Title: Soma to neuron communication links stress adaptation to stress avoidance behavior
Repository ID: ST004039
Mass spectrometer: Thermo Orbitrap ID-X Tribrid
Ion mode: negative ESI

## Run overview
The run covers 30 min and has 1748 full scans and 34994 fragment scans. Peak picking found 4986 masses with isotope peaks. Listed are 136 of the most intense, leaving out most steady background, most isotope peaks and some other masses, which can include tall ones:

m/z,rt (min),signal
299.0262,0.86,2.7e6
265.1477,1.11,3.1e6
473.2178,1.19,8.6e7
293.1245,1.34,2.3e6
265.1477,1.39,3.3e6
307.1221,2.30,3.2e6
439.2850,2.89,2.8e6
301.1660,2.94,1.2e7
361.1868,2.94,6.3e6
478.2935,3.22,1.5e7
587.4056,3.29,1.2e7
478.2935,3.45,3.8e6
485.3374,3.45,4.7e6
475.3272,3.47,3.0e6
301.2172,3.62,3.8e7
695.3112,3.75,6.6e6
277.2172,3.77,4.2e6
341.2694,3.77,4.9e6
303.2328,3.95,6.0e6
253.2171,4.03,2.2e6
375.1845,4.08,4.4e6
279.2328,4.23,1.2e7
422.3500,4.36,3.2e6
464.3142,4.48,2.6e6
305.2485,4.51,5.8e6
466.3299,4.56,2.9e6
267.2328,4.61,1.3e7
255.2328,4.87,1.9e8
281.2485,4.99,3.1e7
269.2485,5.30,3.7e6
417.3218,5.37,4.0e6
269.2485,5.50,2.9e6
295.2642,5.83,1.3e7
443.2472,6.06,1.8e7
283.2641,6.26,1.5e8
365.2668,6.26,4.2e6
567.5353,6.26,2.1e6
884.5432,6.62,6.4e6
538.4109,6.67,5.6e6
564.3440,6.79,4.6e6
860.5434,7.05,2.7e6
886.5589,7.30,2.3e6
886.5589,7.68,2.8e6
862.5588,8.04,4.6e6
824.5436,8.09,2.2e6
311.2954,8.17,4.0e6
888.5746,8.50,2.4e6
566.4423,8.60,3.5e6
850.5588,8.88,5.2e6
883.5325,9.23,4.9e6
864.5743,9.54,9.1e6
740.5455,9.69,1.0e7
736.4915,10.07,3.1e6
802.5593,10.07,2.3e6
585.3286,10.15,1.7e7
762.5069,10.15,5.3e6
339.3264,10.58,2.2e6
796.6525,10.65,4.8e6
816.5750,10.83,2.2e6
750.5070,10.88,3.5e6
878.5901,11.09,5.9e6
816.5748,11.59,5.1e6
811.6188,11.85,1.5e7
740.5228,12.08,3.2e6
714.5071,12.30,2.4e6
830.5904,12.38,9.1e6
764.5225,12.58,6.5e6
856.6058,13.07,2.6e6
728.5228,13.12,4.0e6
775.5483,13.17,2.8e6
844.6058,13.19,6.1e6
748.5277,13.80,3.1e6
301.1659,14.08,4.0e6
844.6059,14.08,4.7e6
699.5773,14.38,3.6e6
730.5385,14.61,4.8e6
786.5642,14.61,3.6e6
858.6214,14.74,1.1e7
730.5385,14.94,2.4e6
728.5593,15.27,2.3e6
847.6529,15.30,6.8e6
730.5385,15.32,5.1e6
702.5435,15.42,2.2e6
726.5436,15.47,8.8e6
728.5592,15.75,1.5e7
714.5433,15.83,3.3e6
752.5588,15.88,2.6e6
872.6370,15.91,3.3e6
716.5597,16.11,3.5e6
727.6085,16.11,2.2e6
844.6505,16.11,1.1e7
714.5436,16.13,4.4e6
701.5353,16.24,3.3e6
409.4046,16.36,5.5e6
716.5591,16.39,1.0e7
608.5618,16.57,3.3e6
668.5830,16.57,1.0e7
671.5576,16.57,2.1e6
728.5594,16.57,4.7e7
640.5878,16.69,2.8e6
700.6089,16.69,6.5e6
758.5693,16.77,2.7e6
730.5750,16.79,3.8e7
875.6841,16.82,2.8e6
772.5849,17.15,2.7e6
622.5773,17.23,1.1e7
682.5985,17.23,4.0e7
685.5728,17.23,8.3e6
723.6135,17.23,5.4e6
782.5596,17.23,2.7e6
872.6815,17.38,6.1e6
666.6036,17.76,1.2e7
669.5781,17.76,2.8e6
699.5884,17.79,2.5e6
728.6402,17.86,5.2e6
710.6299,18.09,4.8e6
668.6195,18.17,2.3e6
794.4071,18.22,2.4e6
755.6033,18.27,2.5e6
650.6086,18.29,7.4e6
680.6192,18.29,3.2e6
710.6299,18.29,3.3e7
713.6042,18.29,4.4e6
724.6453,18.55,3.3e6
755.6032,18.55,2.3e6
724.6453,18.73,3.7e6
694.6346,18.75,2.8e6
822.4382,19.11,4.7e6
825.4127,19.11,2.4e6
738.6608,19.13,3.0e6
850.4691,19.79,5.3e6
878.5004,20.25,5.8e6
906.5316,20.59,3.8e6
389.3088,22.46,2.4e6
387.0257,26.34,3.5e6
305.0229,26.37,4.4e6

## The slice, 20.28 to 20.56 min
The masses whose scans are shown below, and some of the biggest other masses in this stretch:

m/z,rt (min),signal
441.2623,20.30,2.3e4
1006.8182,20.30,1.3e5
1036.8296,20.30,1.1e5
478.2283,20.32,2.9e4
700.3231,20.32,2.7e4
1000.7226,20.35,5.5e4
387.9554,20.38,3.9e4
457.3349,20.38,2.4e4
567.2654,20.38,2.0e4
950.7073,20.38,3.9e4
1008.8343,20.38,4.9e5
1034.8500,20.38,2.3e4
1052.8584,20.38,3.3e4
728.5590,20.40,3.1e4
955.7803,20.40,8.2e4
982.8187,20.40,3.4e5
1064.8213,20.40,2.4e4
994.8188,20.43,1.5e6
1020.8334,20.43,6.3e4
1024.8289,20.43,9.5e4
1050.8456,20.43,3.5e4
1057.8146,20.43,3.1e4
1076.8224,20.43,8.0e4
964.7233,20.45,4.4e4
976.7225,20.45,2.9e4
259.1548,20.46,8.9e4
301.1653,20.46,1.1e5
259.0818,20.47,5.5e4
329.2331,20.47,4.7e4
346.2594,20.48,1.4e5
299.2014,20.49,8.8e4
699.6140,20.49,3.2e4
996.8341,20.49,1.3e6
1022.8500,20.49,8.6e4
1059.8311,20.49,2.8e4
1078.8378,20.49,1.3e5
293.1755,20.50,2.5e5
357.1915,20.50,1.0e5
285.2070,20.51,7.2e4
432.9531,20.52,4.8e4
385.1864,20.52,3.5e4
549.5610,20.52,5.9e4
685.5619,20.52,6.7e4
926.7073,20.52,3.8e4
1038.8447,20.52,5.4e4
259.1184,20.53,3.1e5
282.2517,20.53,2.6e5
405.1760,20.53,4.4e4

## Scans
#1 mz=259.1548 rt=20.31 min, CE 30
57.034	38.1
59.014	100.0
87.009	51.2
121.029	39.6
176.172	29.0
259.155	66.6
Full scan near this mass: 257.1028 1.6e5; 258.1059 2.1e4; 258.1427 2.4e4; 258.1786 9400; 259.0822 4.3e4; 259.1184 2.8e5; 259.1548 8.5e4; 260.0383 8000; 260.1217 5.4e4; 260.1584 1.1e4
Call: Ion formula C13H23O5-; adduct and structure open.
Peak formulas, by exact mass:
  57.034 C3H5O-
  59.014 C2H3O2-
  87.009 C3H3O3-
  121.029 C7H5O2-
  259.155 precursor

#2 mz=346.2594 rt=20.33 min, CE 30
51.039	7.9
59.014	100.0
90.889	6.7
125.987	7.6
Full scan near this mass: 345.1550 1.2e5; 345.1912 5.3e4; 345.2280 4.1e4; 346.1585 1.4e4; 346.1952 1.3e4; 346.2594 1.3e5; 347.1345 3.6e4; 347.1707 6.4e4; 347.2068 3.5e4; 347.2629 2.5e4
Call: Ion formula C18H36NO5-; adduct and structure open.
Peak formulas, by exact mass:
  59.014 C2H3O2-

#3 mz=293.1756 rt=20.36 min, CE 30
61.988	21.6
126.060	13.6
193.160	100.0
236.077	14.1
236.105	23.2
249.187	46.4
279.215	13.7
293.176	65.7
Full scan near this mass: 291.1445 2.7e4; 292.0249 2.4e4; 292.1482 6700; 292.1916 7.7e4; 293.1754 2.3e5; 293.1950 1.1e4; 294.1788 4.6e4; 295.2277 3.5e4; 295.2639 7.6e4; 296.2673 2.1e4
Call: Ion formula C17H25O4-; adduct and structure open.
Peak formulas, by exact mass:
  193.160 C13H21O-
  236.105 C13H16O4-•
  249.187 C16H25O2- loss of CO2
  293.176 precursor

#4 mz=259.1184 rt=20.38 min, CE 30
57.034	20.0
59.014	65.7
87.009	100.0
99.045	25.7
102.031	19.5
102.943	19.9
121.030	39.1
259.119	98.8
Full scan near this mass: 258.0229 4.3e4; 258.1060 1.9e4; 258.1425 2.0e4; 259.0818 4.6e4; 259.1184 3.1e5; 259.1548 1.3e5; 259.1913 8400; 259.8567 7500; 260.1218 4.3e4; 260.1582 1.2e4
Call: Ion formula C12H19O6-; adduct and structure open.
Peak formulas, by exact mass:
  57.034 C3H5O-
  59.014 C2H3O2-
  87.009 C3H3O3-
  99.045 C5H7O2-
  121.030 C7H5O2-
  259.119 precursor

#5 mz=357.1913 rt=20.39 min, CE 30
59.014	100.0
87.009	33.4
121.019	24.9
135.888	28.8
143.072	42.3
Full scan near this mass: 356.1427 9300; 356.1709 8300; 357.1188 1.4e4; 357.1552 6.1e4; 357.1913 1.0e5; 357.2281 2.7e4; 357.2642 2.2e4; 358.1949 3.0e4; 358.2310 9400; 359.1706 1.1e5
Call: Ion formula C18H29O7-; adduct and structure open.
Peak formulas, by exact mass:
  59.014 C2H3O2-
  87.009 C3H3O3-
  143.072 C7H11O3-

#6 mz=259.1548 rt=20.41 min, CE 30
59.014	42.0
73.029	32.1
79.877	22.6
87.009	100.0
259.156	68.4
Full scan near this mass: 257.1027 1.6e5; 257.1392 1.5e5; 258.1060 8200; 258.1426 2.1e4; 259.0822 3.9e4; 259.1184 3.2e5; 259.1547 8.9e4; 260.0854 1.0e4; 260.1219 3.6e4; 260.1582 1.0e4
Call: Ion formula C13H23O5-; adduct and structure open.
Peak formulas, by exact mass:
  59.014 C2H3O2-
  73.029 C3H5O2-
  87.009 C3H3O3-
  259.156 precursor

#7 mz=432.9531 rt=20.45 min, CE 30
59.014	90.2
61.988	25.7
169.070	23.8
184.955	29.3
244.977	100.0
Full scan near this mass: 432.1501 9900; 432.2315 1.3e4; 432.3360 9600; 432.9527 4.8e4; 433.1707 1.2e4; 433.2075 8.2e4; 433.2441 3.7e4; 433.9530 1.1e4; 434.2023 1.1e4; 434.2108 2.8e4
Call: Reads as inorganic or metal-containing ion. This scan alone may not settle the call. The spectrum may be mixed.

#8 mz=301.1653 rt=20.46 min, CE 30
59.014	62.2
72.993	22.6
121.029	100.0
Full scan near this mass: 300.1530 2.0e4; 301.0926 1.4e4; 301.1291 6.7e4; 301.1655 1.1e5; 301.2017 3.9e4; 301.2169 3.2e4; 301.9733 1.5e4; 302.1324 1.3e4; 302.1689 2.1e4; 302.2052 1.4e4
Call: Ion formula C15H25O6-; adduct and structure open.
Peak formulas, by exact mass:
  59.014 C2H3O2-
  72.993 C2HO3-
  121.029 C7H5O2-

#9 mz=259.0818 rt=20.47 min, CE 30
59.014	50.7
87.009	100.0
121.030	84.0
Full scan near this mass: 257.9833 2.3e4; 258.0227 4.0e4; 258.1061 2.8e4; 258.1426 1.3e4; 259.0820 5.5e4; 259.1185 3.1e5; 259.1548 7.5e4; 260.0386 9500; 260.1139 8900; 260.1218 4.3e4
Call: Ion formula C11H15O7-; adduct and structure open.
Peak formulas, by exact mass:
  59.014 C2H3O2-
  87.009 C3H3O3-
  121.030 C7H5O2-

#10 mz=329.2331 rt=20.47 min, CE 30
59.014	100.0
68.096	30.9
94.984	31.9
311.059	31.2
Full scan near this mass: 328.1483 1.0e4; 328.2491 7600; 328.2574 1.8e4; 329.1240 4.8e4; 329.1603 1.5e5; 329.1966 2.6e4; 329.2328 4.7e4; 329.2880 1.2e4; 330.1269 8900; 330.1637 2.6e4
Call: Best ion formula, uncertain: C18H33O5-. The spectrum may be mixed.
Peak formulas, by exact mass:
  59.014 C2H3O2-

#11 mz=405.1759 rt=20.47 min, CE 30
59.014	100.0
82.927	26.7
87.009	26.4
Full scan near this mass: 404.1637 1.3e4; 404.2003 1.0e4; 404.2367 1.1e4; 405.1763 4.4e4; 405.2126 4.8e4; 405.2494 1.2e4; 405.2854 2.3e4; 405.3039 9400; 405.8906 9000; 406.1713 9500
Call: Ion formula C18H29O10-; adduct and structure open.
Peak formulas, by exact mass:
  59.014 C2H3O2-
  87.009 C3H3O3-

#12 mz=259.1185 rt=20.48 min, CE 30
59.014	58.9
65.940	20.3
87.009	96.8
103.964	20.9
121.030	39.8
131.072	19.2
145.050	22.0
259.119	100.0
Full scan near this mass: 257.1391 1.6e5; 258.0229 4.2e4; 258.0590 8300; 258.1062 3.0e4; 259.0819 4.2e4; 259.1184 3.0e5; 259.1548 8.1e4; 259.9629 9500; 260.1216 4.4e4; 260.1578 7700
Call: Ion formula C12H19O6-; adduct and structure open.
Peak formulas, by exact mass:
  59.014 C2H3O2-
  87.009 C3H3O3-
  121.030 C7H5O2-
  131.072 C6H11O3-
  145.050 C6H9O4-
  259.119 precursor

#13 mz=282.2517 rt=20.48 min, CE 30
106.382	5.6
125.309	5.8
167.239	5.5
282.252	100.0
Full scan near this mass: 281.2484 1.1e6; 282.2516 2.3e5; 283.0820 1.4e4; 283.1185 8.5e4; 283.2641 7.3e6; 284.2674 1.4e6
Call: Best ion formula, uncertain: C18H33O2-. What was isolated is the M+1 isotope of that ion.

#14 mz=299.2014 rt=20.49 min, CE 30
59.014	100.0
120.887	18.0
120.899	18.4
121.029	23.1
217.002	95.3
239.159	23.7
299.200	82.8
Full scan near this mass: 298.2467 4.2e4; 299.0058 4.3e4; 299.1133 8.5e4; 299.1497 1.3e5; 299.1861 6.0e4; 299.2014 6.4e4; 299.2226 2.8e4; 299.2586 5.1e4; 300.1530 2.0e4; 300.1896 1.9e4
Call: No annotation. The spectrum may be mixed.

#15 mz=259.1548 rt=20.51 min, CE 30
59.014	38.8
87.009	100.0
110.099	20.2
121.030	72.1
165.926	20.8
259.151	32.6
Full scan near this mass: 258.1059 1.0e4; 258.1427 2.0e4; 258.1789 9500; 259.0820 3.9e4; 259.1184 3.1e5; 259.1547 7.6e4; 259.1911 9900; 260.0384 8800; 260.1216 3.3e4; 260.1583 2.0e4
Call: Ion formula C13H23O5-; adduct and structure open.
Peak formulas, by exact mass:
  59.014 C2H3O2-
  87.009 C3H3O3-
  121.030 C7H5O2-

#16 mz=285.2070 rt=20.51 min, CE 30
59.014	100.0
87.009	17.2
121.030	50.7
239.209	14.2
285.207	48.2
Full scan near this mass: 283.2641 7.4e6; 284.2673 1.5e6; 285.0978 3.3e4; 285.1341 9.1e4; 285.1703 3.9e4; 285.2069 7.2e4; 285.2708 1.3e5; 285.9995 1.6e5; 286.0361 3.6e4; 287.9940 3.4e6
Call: Ion formula C16H29O4-; adduct and structure open.
Peak formulas, by exact mass:
  59.014 C2H3O2-
  87.009 C3H3O3-
  121.030 C7H5O2-
  285.207 precursor

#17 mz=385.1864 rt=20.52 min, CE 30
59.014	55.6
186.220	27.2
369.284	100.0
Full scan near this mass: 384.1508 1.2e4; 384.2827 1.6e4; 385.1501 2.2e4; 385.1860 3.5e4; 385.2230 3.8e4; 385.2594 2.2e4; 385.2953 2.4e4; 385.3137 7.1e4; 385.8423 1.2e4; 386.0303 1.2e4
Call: Best ion formula, uncertain: C19H29O8-. This ion alone may not settle the call. Some main peaks are unassigned, so the spectrum may be mixed. The spectrum may be mixed.

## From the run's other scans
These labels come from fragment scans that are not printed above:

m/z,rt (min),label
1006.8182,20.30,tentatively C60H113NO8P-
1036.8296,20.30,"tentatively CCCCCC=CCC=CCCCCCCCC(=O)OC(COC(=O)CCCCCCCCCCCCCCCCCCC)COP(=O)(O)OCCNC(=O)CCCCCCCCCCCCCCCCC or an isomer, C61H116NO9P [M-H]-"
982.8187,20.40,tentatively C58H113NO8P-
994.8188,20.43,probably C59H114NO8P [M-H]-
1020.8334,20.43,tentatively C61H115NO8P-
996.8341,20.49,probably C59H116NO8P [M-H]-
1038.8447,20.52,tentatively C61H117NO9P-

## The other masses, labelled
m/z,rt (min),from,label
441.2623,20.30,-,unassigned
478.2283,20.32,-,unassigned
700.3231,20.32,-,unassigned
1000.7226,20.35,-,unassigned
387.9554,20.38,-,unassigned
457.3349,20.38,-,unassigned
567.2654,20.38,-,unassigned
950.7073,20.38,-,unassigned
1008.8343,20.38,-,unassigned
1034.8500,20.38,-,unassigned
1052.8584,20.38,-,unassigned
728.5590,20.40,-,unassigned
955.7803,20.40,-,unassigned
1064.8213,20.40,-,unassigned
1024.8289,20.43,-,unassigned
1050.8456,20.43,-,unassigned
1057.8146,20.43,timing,probably [M+NO3]- of the molecule that gives 994.8188 (C59H114NO8P)
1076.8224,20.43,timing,probably [M-H+CH3COONa]- of the molecule that gives 994.8188 (C59H114NO8P)
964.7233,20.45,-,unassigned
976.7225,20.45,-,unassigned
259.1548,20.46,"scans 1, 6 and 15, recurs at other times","C13H23O5- (perhaps background, or a peak's tail)"
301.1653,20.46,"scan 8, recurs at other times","C15H25O6- (perhaps background, or a peak's tail)"
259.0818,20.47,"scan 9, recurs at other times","C11H15O7- (perhaps background, or a peak's tail)"
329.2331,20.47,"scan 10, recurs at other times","tentatively C18H33O5- (the spectrum may be mixed) (perhaps background, or a peak's tail)"
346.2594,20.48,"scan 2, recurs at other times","C18H36NO5- (perhaps background, or a peak's tail)"
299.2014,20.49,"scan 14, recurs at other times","unassigned (perhaps background, or a peak's tail)"
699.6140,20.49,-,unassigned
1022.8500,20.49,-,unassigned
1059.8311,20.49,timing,probably [M+NO3]- of the molecule that gives 996.8341 (C59H116NO8P)
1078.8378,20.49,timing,probably [M-H+CH3COONa]- of the molecule that gives 996.8341 (C59H116NO8P)
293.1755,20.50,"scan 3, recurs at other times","C17H25O4- (perhaps background, or a peak's tail)"
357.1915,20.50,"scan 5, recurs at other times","C18H29O7- (perhaps background, or a peak's tail)"
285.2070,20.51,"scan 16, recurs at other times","C16H29O4- (perhaps background, or a peak's tail)"
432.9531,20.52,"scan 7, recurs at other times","probably an inorganic or metal-containing ion (perhaps background, or a peak's tail)"
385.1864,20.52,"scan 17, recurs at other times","tentatively C19H29O8- (the spectrum may be mixed) (perhaps background, or a peak's tail)"
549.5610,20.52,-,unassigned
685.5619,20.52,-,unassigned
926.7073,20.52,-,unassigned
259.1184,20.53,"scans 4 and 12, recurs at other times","C12H19O6- (perhaps background, or a peak's tail)"
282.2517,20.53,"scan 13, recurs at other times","perhaps an isotope peak of C18H33O2- (perhaps background, or a peak's tail)"
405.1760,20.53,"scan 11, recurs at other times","C18H29O10- (perhaps background, or a peak's tail)"

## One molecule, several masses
- At 20.43 min, 3 masses probably come from one molecule, C59H114NO8P: 994.8188 [M-H]-, 1057.8146 [M+NO3]- and 1076.8224 [M-H+CH3COONa]-.
- At 20.49 min, 3 masses probably come from one molecule, C59H116NO8P: 996.8341 [M-H]-, 1059.8311 [M+NO3]- and 1078.8378 [M-H+CH3COONa]-.